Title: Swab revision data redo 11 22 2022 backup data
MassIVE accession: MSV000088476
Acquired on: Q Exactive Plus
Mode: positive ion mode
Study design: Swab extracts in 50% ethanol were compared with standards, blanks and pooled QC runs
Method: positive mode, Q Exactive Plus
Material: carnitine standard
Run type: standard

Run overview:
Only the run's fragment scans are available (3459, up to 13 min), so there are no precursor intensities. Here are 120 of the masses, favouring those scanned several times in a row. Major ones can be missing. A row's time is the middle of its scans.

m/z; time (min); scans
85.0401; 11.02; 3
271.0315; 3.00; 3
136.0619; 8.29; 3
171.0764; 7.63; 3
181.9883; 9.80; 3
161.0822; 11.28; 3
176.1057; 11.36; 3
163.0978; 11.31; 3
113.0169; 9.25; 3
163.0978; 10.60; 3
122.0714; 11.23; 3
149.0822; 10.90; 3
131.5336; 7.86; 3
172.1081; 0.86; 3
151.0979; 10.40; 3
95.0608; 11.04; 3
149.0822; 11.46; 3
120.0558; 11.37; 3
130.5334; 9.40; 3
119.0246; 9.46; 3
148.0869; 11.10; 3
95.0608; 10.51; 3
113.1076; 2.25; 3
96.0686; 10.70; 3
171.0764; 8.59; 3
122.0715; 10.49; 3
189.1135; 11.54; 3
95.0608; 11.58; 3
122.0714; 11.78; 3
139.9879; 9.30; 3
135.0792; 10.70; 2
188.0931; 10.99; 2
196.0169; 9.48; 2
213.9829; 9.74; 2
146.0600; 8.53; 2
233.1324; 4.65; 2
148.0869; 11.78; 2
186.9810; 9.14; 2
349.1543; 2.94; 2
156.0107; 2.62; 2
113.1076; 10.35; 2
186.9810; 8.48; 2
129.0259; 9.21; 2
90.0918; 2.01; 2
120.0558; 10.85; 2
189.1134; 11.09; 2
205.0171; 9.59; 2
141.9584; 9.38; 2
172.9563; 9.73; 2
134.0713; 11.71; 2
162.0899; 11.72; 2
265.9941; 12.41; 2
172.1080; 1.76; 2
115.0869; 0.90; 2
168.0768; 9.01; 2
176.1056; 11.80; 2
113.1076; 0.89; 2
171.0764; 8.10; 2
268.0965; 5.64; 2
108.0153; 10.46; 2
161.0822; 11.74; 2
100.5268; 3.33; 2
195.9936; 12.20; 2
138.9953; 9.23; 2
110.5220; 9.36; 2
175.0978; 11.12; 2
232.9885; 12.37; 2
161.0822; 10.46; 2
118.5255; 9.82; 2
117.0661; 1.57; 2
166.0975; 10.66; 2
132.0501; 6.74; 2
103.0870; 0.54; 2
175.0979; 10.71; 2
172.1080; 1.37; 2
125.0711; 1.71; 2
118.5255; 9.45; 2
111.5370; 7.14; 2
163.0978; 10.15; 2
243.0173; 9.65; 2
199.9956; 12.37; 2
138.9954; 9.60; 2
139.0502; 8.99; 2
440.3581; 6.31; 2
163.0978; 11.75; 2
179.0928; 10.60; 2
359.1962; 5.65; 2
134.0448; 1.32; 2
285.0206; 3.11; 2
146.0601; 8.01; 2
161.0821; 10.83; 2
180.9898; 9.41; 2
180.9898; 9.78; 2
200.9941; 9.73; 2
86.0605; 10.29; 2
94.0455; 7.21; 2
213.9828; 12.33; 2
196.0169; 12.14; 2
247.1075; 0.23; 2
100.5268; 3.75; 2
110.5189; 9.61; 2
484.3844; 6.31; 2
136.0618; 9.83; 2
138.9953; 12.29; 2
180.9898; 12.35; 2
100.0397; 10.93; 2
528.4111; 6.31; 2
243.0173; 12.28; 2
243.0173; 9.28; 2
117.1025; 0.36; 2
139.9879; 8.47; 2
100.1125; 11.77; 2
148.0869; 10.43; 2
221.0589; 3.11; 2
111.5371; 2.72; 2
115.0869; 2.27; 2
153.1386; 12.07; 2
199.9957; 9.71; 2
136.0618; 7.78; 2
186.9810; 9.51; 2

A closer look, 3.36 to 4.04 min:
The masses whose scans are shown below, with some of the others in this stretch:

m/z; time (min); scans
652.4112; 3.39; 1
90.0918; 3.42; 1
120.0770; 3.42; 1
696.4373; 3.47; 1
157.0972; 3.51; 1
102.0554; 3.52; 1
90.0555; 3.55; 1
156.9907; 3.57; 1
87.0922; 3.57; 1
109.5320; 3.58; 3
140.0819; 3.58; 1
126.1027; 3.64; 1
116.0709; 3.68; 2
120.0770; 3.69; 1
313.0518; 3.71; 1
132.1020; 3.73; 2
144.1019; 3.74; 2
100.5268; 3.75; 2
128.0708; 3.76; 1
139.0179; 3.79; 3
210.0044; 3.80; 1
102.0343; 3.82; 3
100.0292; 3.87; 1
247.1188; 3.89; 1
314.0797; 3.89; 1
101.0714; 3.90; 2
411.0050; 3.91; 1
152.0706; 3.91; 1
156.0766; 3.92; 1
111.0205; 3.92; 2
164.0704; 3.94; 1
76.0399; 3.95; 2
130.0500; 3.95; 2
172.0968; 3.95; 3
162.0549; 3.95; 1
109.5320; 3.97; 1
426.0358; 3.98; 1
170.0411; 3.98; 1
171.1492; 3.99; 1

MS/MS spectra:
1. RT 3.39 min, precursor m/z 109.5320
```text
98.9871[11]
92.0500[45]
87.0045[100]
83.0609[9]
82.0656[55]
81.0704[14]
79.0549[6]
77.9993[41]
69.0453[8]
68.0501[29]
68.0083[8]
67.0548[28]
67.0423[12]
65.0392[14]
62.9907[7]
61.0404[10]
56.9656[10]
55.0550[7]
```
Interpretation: No annotation.

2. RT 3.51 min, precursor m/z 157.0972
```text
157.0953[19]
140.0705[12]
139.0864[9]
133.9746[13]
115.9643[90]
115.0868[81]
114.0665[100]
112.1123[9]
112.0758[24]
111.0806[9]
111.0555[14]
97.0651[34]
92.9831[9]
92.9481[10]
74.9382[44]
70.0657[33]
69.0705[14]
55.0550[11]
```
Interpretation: Ion C7H13N2O2+, likely [M+H]+ of C7H12N2O2; structure open.

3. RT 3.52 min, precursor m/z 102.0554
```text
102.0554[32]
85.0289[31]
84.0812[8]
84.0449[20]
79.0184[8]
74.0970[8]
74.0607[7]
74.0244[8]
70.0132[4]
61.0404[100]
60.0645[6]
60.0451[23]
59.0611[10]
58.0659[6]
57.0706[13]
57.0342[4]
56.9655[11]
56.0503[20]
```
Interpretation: Ion formula C4H8NO2+; adduct and structure open.

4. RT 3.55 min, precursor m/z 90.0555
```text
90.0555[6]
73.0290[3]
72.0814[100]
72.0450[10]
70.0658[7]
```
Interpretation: Ion formula C3H8NO2+; adduct and structure open. Much of the strong signal is not assigned to this ion.

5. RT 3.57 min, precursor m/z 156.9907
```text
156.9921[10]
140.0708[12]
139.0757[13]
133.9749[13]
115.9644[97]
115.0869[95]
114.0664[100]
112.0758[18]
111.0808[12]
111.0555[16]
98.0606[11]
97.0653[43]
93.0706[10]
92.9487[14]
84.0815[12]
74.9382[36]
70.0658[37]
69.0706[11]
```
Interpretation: Not annotated.

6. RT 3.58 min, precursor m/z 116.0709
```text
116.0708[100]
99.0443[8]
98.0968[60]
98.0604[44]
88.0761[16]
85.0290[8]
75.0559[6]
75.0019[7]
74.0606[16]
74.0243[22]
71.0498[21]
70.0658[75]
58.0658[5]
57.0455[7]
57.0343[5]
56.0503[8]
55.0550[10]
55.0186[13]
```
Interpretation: Ion formula C5H10NO2+; adduct and structure open. Estimated probability 1.00.
Peak assignments:
55.0186 C3H3O+ (C2H7NO lost)
55.0550 C4H7+ (CH3NO2 lost)
56.0503 C3H6N+ (C2H4O2 lost)
57.0343 C3H5O+ (C2H5NO lost)
58.0658 C3H8N+ (C2H2O2 lost)
70.0658 C4H8N+ (CH2O2 lost)
71.0498 C4H7O+ (CH3NO lost)
74.0243 C2H4NO2+ (C3H6 lost)
74.0606 C3H8NO+ (C2H2O lost)
85.0290 C4H5O2+ (CH5N lost)
88.0761 C4H10NO+ (CO lost)
98.0604 C5H8NO+ (H2O lost)
99.0443 C5H7O2+ (NH3 lost)
116.0708 C5H10NO2+ precursor

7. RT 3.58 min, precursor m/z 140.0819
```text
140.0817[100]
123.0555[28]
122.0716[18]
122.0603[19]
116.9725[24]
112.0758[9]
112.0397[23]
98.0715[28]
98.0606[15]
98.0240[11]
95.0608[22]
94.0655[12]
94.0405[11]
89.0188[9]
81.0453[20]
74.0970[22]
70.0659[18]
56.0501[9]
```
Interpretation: Ion C6H10N3O+, likely [M+H]+ of C6H9N3O; structure open. Estimated probability 0.90.
Possible structures for C6H9N3O [M+H]+ (probability):
4-Amino-5-hydroxymethyl-2-methylpyrimidine, Cc1ncc(CO)c(=N)[nH]1: 0.32
histidinal, NC(C=O)Cc1c[nH]cn1: 0.12
1-(5-amino-3-methylimidazol-4-yl)ethanone, CC(=O)c1c(N)ncn1C: 0.04
not listed: 0.52
Peak assignments:
56.0501 C3H6N+ (C3H4N2O lost)
70.0659 C4H8N+ (C2H2N2O lost)
81.0453 C4H5N2+ (C2H5NO lost)
94.0405 C4H4N3+ (C2H6O lost)
95.0608 C5H7N2+ (CH3NO lost)
98.0606 C5H8NO+ (CH2N2 lost)
98.0715 C4H8N3+ (C2H2O lost)
122.0716 C6H8N3+ (H2O lost)
123.0555 C6H7N2O+ (NH3 lost)
140.0817 C6H10N3O+ precursor

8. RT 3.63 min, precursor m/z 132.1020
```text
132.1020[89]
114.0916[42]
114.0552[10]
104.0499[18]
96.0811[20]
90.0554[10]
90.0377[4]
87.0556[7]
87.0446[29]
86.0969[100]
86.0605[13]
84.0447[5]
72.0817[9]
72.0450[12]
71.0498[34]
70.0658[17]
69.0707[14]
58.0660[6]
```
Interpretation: Ion C6H14NO2+, likely [M+H]+ of C6H13NO2; structure open. Estimated probability 0.99.
Peak assignments:
58.0660 C3H8N+ (C3H6O2 lost)
69.0707 C5H9+ (CH5NO2 lost)
70.0658 C4H8N+ (C2H6O2 lost)
71.0498 C4H7O+ (C2H7NO lost)
72.0450 C3H6NO+ (C3H8O lost)
72.0817 C4H10N+ (C2H4O2 lost)
84.0447 C4H6NO+
86.0605 C4H8NO+ (C2H6O lost)
86.0969 C5H12N+ (CH2O2 lost)
87.0446 C4H7O2+ (C2H7N lost)
90.0554 C3H8NO2+ (C3H6 lost)
96.0811 C6H10N+ (2 H2O lost)
114.0916 C6H12NO+ (H2O lost)
132.1020 C6H14NO2+ precursor

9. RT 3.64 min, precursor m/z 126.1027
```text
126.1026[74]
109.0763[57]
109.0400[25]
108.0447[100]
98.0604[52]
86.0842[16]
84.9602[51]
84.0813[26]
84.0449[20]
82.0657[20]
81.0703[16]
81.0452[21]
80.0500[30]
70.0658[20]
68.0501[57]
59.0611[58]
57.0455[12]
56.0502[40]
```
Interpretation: Ion C6H12N3+, likely [M+H]+ of C6H11N3; structure open. Estimated probability 0.94.
Peak assignments:
56.0502 C3H6N+ (C3H6N2 lost)
57.0455 C2H5N2+ (C4H7N lost)
59.0611 C2H7N2+ (C4H5N lost)
68.0501 C4H6N+ (C2H6N2 lost)
70.0658 C4H8N+ (C2H4N2 lost)
80.0500 C5H6N+ (CH6N2 lost)
81.0452 C4H5N2+ (C2H7N lost)
82.0657 C5H8N+ (CH4N2 lost)
84.0813 C5H10N+ (CH2N2 lost)
109.0763 C6H9N2+ (NH3 lost)
126.1026 C6H12N3+ precursor

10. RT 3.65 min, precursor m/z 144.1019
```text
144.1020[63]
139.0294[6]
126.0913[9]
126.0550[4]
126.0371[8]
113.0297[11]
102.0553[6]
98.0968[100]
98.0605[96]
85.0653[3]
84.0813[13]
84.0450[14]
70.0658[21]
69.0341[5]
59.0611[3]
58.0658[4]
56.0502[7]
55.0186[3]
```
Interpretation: Ion formula C7H14NO2+; adduct and structure open. Estimated probability 1.00.
Peak assignments:
56.0502 C3H6N+ (C4H8O2 lost)
69.0341 C4H5O+ (C3H9NO lost)
70.0658 C4H8N+ (C3H6O2 lost)
84.0450 C4H6NO+ (C3H8O lost)
84.0813 C5H10N+ (C2H4O2 lost)
98.0605 C5H8NO+ (C2H6O lost)
98.0968 C6H12N+ (CH2O2 lost)
102.0553 C4H8NO2+ (C3H6 lost)
126.0913 C7H12NO+ (H2O lost)
144.1020 C7H14NO2+ precursor

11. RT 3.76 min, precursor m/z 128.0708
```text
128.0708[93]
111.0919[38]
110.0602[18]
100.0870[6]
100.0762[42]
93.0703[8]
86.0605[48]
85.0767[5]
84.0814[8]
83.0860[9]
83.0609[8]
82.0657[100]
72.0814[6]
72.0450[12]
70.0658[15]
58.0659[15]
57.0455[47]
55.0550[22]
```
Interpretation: Ion formula C6H10NO2+; adduct and structure open. Estimated probability 0.92.
Peak assignments:
55.0550 C4H7+ (C2H3NO2 lost)
58.0659 C3H8N+ (C3H2O2 lost)
70.0658 C4H8N+ (C2H2O2 lost)
72.0450 C3H6NO+ (C3H4O lost)
72.0814 C4H10N+ (C2O2 lost)
82.0657 C5H8N+ (CH2O2 lost)
84.0814 C5H10N+ (CO2 lost)
86.0605 C4H8NO+ (C2H2O lost)
100.0762 C5H10NO+ (CO lost)
110.0602 C6H8NO+ (H2O lost)
128.0708 C6H10NO2+ precursor

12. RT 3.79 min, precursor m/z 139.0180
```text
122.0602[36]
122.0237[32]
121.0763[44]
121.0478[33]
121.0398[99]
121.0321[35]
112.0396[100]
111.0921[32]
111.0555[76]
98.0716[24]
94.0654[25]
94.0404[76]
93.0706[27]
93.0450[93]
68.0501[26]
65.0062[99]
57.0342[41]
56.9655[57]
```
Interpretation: Small ions: 57.0342 C3H5O+.

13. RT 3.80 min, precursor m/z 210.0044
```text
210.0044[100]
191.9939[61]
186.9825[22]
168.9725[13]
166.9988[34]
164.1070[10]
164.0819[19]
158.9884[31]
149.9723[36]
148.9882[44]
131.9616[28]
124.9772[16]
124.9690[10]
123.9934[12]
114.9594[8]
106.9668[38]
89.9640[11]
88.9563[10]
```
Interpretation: Reads as inorganic or metal-containing ion. Estimated probability 0.80.

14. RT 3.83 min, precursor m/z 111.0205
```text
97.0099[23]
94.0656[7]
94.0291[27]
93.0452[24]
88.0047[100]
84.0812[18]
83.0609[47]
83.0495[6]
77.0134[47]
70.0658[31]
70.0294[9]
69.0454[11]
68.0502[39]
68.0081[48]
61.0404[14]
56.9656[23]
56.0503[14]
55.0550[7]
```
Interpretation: No confident match or formula.

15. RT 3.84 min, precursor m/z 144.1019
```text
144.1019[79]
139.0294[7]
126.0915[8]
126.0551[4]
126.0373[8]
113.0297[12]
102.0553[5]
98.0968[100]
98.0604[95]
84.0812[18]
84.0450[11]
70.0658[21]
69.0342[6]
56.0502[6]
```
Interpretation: Ion formula C7H14NO2+; adduct and structure open. Estimated probability 1.00.
Peak assignments:
56.0502 C3H6N+ (C4H8O2 lost)
69.0342 C4H5O+ (C3H9NO lost)
70.0658 C4H8N+ (C3H6O2 lost)
84.0450 C4H6NO+ (C3H8O lost)
84.0812 C5H10N+ (C2H4O2 lost)
98.0604 C5H8NO+ (C2H6O lost)
98.0968 C6H12N+ (CH2O2 lost)
102.0553 C4H8NO2+ (C3H6 lost)
126.0915 C7H12NO+ (H2O lost)
144.1019 C7H14NO2+ precursor

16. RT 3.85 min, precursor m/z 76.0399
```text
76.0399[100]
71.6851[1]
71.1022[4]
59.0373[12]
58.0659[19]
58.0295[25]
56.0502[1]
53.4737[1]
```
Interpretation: Ion C2H6NO2+, likely [M+H]+ of C2H5NO2; structure open. Estimated probability 0.98.
Possible structures for C2H5NO2 [M+H]+ (probability):
aci-nitroethane, CC=[N+]([O-])O: 0.22
Acetohydroxamic acid, CC(=O)NO: 0.11
N-hydroxy-N-methylformamide, CN(O)C=O: 0.04
N-methoxymethanimine oxide, C=[N+]([O-])OC: 0.03
not listed: 0.60
Peak assignments:
58.0295 C2H4NO+ (H2O lost)
76.0399 C2H6NO2+ precursor

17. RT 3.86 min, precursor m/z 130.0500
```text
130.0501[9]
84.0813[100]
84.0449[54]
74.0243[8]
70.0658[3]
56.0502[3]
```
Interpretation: Ion formula C5H8NO3+; adduct and structure open. Much of the strong signal is not assigned to this ion.

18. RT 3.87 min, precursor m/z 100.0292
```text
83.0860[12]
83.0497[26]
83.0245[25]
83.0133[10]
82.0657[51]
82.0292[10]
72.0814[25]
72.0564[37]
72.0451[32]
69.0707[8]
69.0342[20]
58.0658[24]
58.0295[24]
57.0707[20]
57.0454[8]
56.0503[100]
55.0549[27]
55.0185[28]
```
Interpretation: Small ions: 83.0245 C3H3N2O+, 58.0295 C2H4NO+, 55.0185 C3H3O+.

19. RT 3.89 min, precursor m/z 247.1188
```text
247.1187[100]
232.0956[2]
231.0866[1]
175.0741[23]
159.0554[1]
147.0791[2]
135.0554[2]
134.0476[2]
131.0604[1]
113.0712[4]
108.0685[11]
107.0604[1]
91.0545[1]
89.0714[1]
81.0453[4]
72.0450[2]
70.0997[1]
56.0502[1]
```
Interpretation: Tentatively 4-N-(2,6-dimethoxypyrimidin-4-yl)benzene-1,4-diamine, COc1cc(Nc2ccc(N)cc2)nc(OC)n1 (C12H14N4O2, [M+H]+). Estimated probability 0.52.
Possible structures for C12H14N4O2 [M+H]+ (probability):
4-N-(2,6-dimethoxypyrimidin-4-yl)benzene-1,4-diamine, COc1cc(Nc2ccc(N)cc2)nc(OC)n1: 0.52
not listed: 0.48
Peak assignments:
72.0450 C3H6NO+
81.0453 C4H5N2+
108.0685 C6H8N2+•
113.0712 C5H9N2O+
131.0604 C8H7N2+
134.0476 C7H6N2O+•
135.0554 C7H7N2O+
175.0741 C9H9N3O+•
247.1187 C12H15N4O2+ precursor

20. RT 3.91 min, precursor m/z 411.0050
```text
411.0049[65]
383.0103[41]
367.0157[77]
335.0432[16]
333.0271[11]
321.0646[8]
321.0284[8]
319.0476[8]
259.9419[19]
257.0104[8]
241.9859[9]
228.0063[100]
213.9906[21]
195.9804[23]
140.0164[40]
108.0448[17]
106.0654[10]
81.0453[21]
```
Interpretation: Mass differences fit CO to 383.0103, CO2 to 367.0157. Small ions: 108.0448 C6H6NO+, 106.0654 C7H8N+, 81.0453 C4H5N2+. Candidate ion formulas, none certain: C16H12ClN2O7S+ 0.21.

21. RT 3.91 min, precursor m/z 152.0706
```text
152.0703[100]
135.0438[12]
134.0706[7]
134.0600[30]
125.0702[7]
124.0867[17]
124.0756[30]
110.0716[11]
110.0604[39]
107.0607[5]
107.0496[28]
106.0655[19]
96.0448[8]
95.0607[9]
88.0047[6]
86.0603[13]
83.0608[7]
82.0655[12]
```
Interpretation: Ion formula C8H10NO2+; adduct and structure open. Estimated probability 1.00.
Peak assignments:
82.0655 C5H8N+ (C3H2O2 lost)
86.0603 C4H8NO+ (C4H2O lost)
96.0448 C5H6NO+ (C3H4O lost)
106.0655 C7H8N+ (CH2O2 lost)
107.0496 C7H7O+ (CH3NO lost)
110.0604 C6H8NO+ (C2H2O lost)
124.0756 C7H10NO+ (CO lost)
134.0600 C8H8NO+ (H2O lost)
135.0438 C8H7O2+ (NH3 lost)
152.0703 C8H10NO2+ precursor

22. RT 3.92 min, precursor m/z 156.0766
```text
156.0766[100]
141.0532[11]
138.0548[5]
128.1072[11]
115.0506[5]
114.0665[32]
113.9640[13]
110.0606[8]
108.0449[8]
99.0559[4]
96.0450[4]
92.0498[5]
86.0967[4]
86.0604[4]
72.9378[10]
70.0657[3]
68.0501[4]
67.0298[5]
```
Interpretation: Ion C6H10N3O2+, likely [M+H]+ of C6H9N3O2; structure open. Estimated probability 0.83.
Peak assignments:
67.0298 C3H3N2+ (C3H7NO2 lost)
68.0501 C4H6N+ (C2H4N2O2 lost)
70.0657 C4H8N+ (C2H2N2O2 lost)
86.0604 C4H8NO+ (C2H2N2O lost)
96.0450 C5H6NO+ (CH4N2O lost)
99.0559 C4H7N2O+ (C2H3NO lost)
114.0665 C4H8N3O+ (C2H2O lost)
115.0506 C4H7N2O2+ (C2H3N lost)
141.0532 C5H7N3O2+•
156.0766 C6H10N3O2+ precursor

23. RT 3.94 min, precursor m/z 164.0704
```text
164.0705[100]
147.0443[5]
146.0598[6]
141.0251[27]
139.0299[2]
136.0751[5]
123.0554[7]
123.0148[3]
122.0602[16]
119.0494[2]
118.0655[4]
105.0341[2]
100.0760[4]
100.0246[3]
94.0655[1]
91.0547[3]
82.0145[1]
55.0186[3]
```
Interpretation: Ion C9H10NO2+, likely [M+H]+ of C9H9NO2; structure open.

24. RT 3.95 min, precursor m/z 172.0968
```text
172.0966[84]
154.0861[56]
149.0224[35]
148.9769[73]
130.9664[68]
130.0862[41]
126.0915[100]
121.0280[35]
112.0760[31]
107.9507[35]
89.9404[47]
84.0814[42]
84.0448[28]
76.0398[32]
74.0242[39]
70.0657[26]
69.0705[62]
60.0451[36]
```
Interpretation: Ion C8H14NO3+, likely [M+H]+ of C8H13NO3; structure open. Estimated probability 0.85.
Peak assignments:
60.0451 C2H6NO+
69.0705 C5H9+
70.0657 C4H8N+
74.0242 C2H4NO2+ (C6H10O lost)
76.0398 C2H6NO2+ (C6H8O lost)
84.0448 C4H6NO+ (C4H8O2 lost)
84.0814 C5H10N+ (C3H4O3 lost)
112.0760 C6H10NO+ (C2H4O2 lost)
126.0915 C7H12NO+ (CH2O2 lost)
130.0862 C6H12NO2+ (C2H2O lost)
154.0861 C8H12NO2+ (H2O lost)
172.0966 C8H14NO3+ precursor

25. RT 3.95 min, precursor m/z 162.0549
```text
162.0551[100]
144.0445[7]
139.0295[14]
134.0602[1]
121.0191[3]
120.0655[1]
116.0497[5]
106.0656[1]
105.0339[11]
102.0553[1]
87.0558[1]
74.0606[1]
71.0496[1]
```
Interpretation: Ion C9H8NO2+, likely [M+H]+ of C9H7NO2; structure open. Estimated probability 0.96.
Peak assignments:
105.0339 C7H5O+ (C2H3NO lost)
106.0656 C7H8N+ (C2O2 lost)
116.0497 C8H6N+ (CH2O2 lost)
134.0602 C8H8NO+ (CO lost)
144.0445 C9H6NO+ (H2O lost)
162.0551 C9H8NO2+ precursor

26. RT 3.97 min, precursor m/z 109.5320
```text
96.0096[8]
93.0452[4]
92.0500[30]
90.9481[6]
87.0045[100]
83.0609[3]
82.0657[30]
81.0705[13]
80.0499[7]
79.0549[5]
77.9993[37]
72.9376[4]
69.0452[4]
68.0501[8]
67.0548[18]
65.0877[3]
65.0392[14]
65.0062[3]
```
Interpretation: Not annotated.

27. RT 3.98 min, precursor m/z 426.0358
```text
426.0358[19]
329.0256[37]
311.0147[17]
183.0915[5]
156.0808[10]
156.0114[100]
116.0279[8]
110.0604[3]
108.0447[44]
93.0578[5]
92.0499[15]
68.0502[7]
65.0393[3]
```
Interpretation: Ion C15H16N5O4S3+, likely [M+H]+ of C15H15N5O4S3; structure open. Estimated probability 0.99. Class: Benzene and substituted derivatives.
Possible structures for C15H15N5O4S3 [M+H]+ (probability):
Cc1nnc(NS(=O)(=O)c2ccc(NS(=O)(=O)c3ccc(N)cc3)cc2)s1 (in silico): 0.22
not listed: 0.78
Peak assignments:
68.0502 C4H6N+
92.0499 C6H6N+
108.0447 C6H6NO+
116.0279 C3H6N3S+
156.0114 C6H6NO2S+
156.0808 C11H10N+
329.0256 C10H11N5O4S2+•
426.0358 C15H16N5O4S3+ precursor

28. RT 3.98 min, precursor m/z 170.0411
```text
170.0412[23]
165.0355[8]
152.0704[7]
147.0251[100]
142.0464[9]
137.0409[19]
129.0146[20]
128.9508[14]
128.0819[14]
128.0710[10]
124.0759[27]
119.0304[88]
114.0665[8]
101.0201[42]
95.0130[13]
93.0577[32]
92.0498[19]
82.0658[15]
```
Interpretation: Small ions: 95.0130 C5H3O2+.

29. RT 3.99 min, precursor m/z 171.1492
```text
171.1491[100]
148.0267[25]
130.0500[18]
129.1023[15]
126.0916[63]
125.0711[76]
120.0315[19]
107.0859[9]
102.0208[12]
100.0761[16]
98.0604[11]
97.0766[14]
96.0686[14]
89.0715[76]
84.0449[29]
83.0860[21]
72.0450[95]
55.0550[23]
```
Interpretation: Ion C9H19N2O+, likely [M+H]+ of C9H18N2O; structure open. Estimated probability 0.85.
Peak assignments:
55.0550 C4H7+
72.0450 C3H6NO+ (C6H13N lost)
83.0860 C6H11+ (C3H8N2O lost)
84.0449 C4H6NO+ (C5H13N lost)
89.0715 C3H9N2O+ (C6H10 lost)
97.0766 C5H9N2+ (C4H10O lost)
98.0604 C5H8NO+ (C4H11N lost)
100.0761 C5H10NO+ (C4H9N lost)
107.0859 C8H11+
126.0916 C7H12NO+ (C2H7N lost)
129.1023 C6H13N2O+ (C3H6 lost)
171.1491 C9H19N2O+ precursor

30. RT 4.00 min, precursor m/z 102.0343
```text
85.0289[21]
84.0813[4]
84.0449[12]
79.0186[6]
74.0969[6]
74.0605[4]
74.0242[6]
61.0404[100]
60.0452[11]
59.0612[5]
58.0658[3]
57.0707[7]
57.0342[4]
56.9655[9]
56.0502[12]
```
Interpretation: No annotation.

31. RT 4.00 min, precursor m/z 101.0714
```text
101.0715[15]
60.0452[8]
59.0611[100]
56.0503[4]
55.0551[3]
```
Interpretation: Ion C4H9N2O+, likely [M+H]+ of C4H8N2O; structure open. Estimated probability 0.82. Class: Carboxylic acids and derivatives.
Possible structures for C4H8N2O [M+H]+ (probability):
N-(1-aminoethylidene)acetamide, CC(=O)N=C(C)N: 0.10
N-(methyliminomethyl)acetamide, CN=CNC(C)=O: 0.05
not listed: 0.85
Peak assignments:
56.0503 C3H6N+ (CH3NO lost)
59.0611 C2H7N2+ (C2H2O lost)
60.0452 C2H6NO+ (C2H3N lost)
101.0715 C4H9N2O+ precursor

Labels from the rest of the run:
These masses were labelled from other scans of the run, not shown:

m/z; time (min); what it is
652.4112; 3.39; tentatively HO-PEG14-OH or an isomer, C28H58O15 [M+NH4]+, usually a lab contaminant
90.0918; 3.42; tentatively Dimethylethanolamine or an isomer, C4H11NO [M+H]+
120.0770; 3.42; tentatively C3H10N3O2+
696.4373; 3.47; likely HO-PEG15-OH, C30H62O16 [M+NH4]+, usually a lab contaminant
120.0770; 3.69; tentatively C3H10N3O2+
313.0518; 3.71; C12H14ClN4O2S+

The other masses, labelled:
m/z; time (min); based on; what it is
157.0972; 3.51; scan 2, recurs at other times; probably C7H12N2O2 [M+H]+ (perhaps background, or a peak's tail)
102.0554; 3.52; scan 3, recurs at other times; probably C4H8NO2+ (perhaps background, or a peak's tail)
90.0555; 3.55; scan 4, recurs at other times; probably C3H8NO2+ (the spectrum may be mixed) (perhaps background, or a peak's tail)
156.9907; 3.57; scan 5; unlabelled
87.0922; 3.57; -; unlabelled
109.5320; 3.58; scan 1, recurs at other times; unlabelled (perhaps background, or a peak's tail)
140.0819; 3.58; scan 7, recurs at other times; probably C6H9N3O [M+H]+ (perhaps background, or a peak's tail)
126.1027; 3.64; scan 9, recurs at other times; probably C6H11N3 [M+H]+ (perhaps background, or a peak's tail)
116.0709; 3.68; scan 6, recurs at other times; C5H10NO2+ (perhaps background, or a peak's tail)
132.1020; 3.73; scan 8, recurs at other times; probably C6H13NO2 [M+H]+ (perhaps background, or a peak's tail)
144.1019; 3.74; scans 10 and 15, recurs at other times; C7H14NO2+ (perhaps background, or a peak's tail)
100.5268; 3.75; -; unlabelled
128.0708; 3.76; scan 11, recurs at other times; C6H10NO2+ (perhaps background, or a peak's tail)
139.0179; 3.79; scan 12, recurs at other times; unlabelled (perhaps background, or a peak's tail)
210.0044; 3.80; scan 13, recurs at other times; probably an inorganic or metal-containing ion (perhaps background, or a peak's tail)
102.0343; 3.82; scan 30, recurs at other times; unlabelled (perhaps background, or a peak's tail)
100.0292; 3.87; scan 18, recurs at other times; unlabelled (perhaps background, or a peak's tail)
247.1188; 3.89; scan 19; tentatively 4-N-(2,6-dimethoxypyrimidin-4-yl)benzene-1,4-diamine, C12H14N4O2 [M+H]+
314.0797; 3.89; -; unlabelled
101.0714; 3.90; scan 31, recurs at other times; probably C4H8N2O [M+H]+ (perhaps background, or a peak's tail)
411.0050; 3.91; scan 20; unlabelled
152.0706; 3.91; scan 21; C8H10NO2+
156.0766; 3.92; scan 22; probably C6H9N3O2 [M+H]+
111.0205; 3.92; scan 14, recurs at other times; unlabelled (perhaps background, or a peak's tail)
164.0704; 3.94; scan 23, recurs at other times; probably C9H9NO2 [M+H]+ (perhaps background, or a peak's tail)
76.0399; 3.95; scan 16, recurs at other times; probably C2H5NO2 [M+H]+ (perhaps background, or a peak's tail)
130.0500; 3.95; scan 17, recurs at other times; probably C5H8NO3+ (the spectrum may be mixed) (perhaps background, or a peak's tail)
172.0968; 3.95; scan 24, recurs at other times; probably C8H13NO3 [M+H]+ (perhaps background, or a peak's tail)
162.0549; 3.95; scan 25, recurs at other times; probably C9H7NO2 [M+H]+ (perhaps background, or a peak's tail)
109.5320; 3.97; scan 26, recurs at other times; unlabelled (perhaps background, or a peak's tail)
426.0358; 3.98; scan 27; probably C15H15N5O4S3 [M+H]+
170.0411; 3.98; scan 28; unlabelled
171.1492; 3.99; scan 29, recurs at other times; probably C9H18N2O [M+H]+ (perhaps background, or a peak's tail)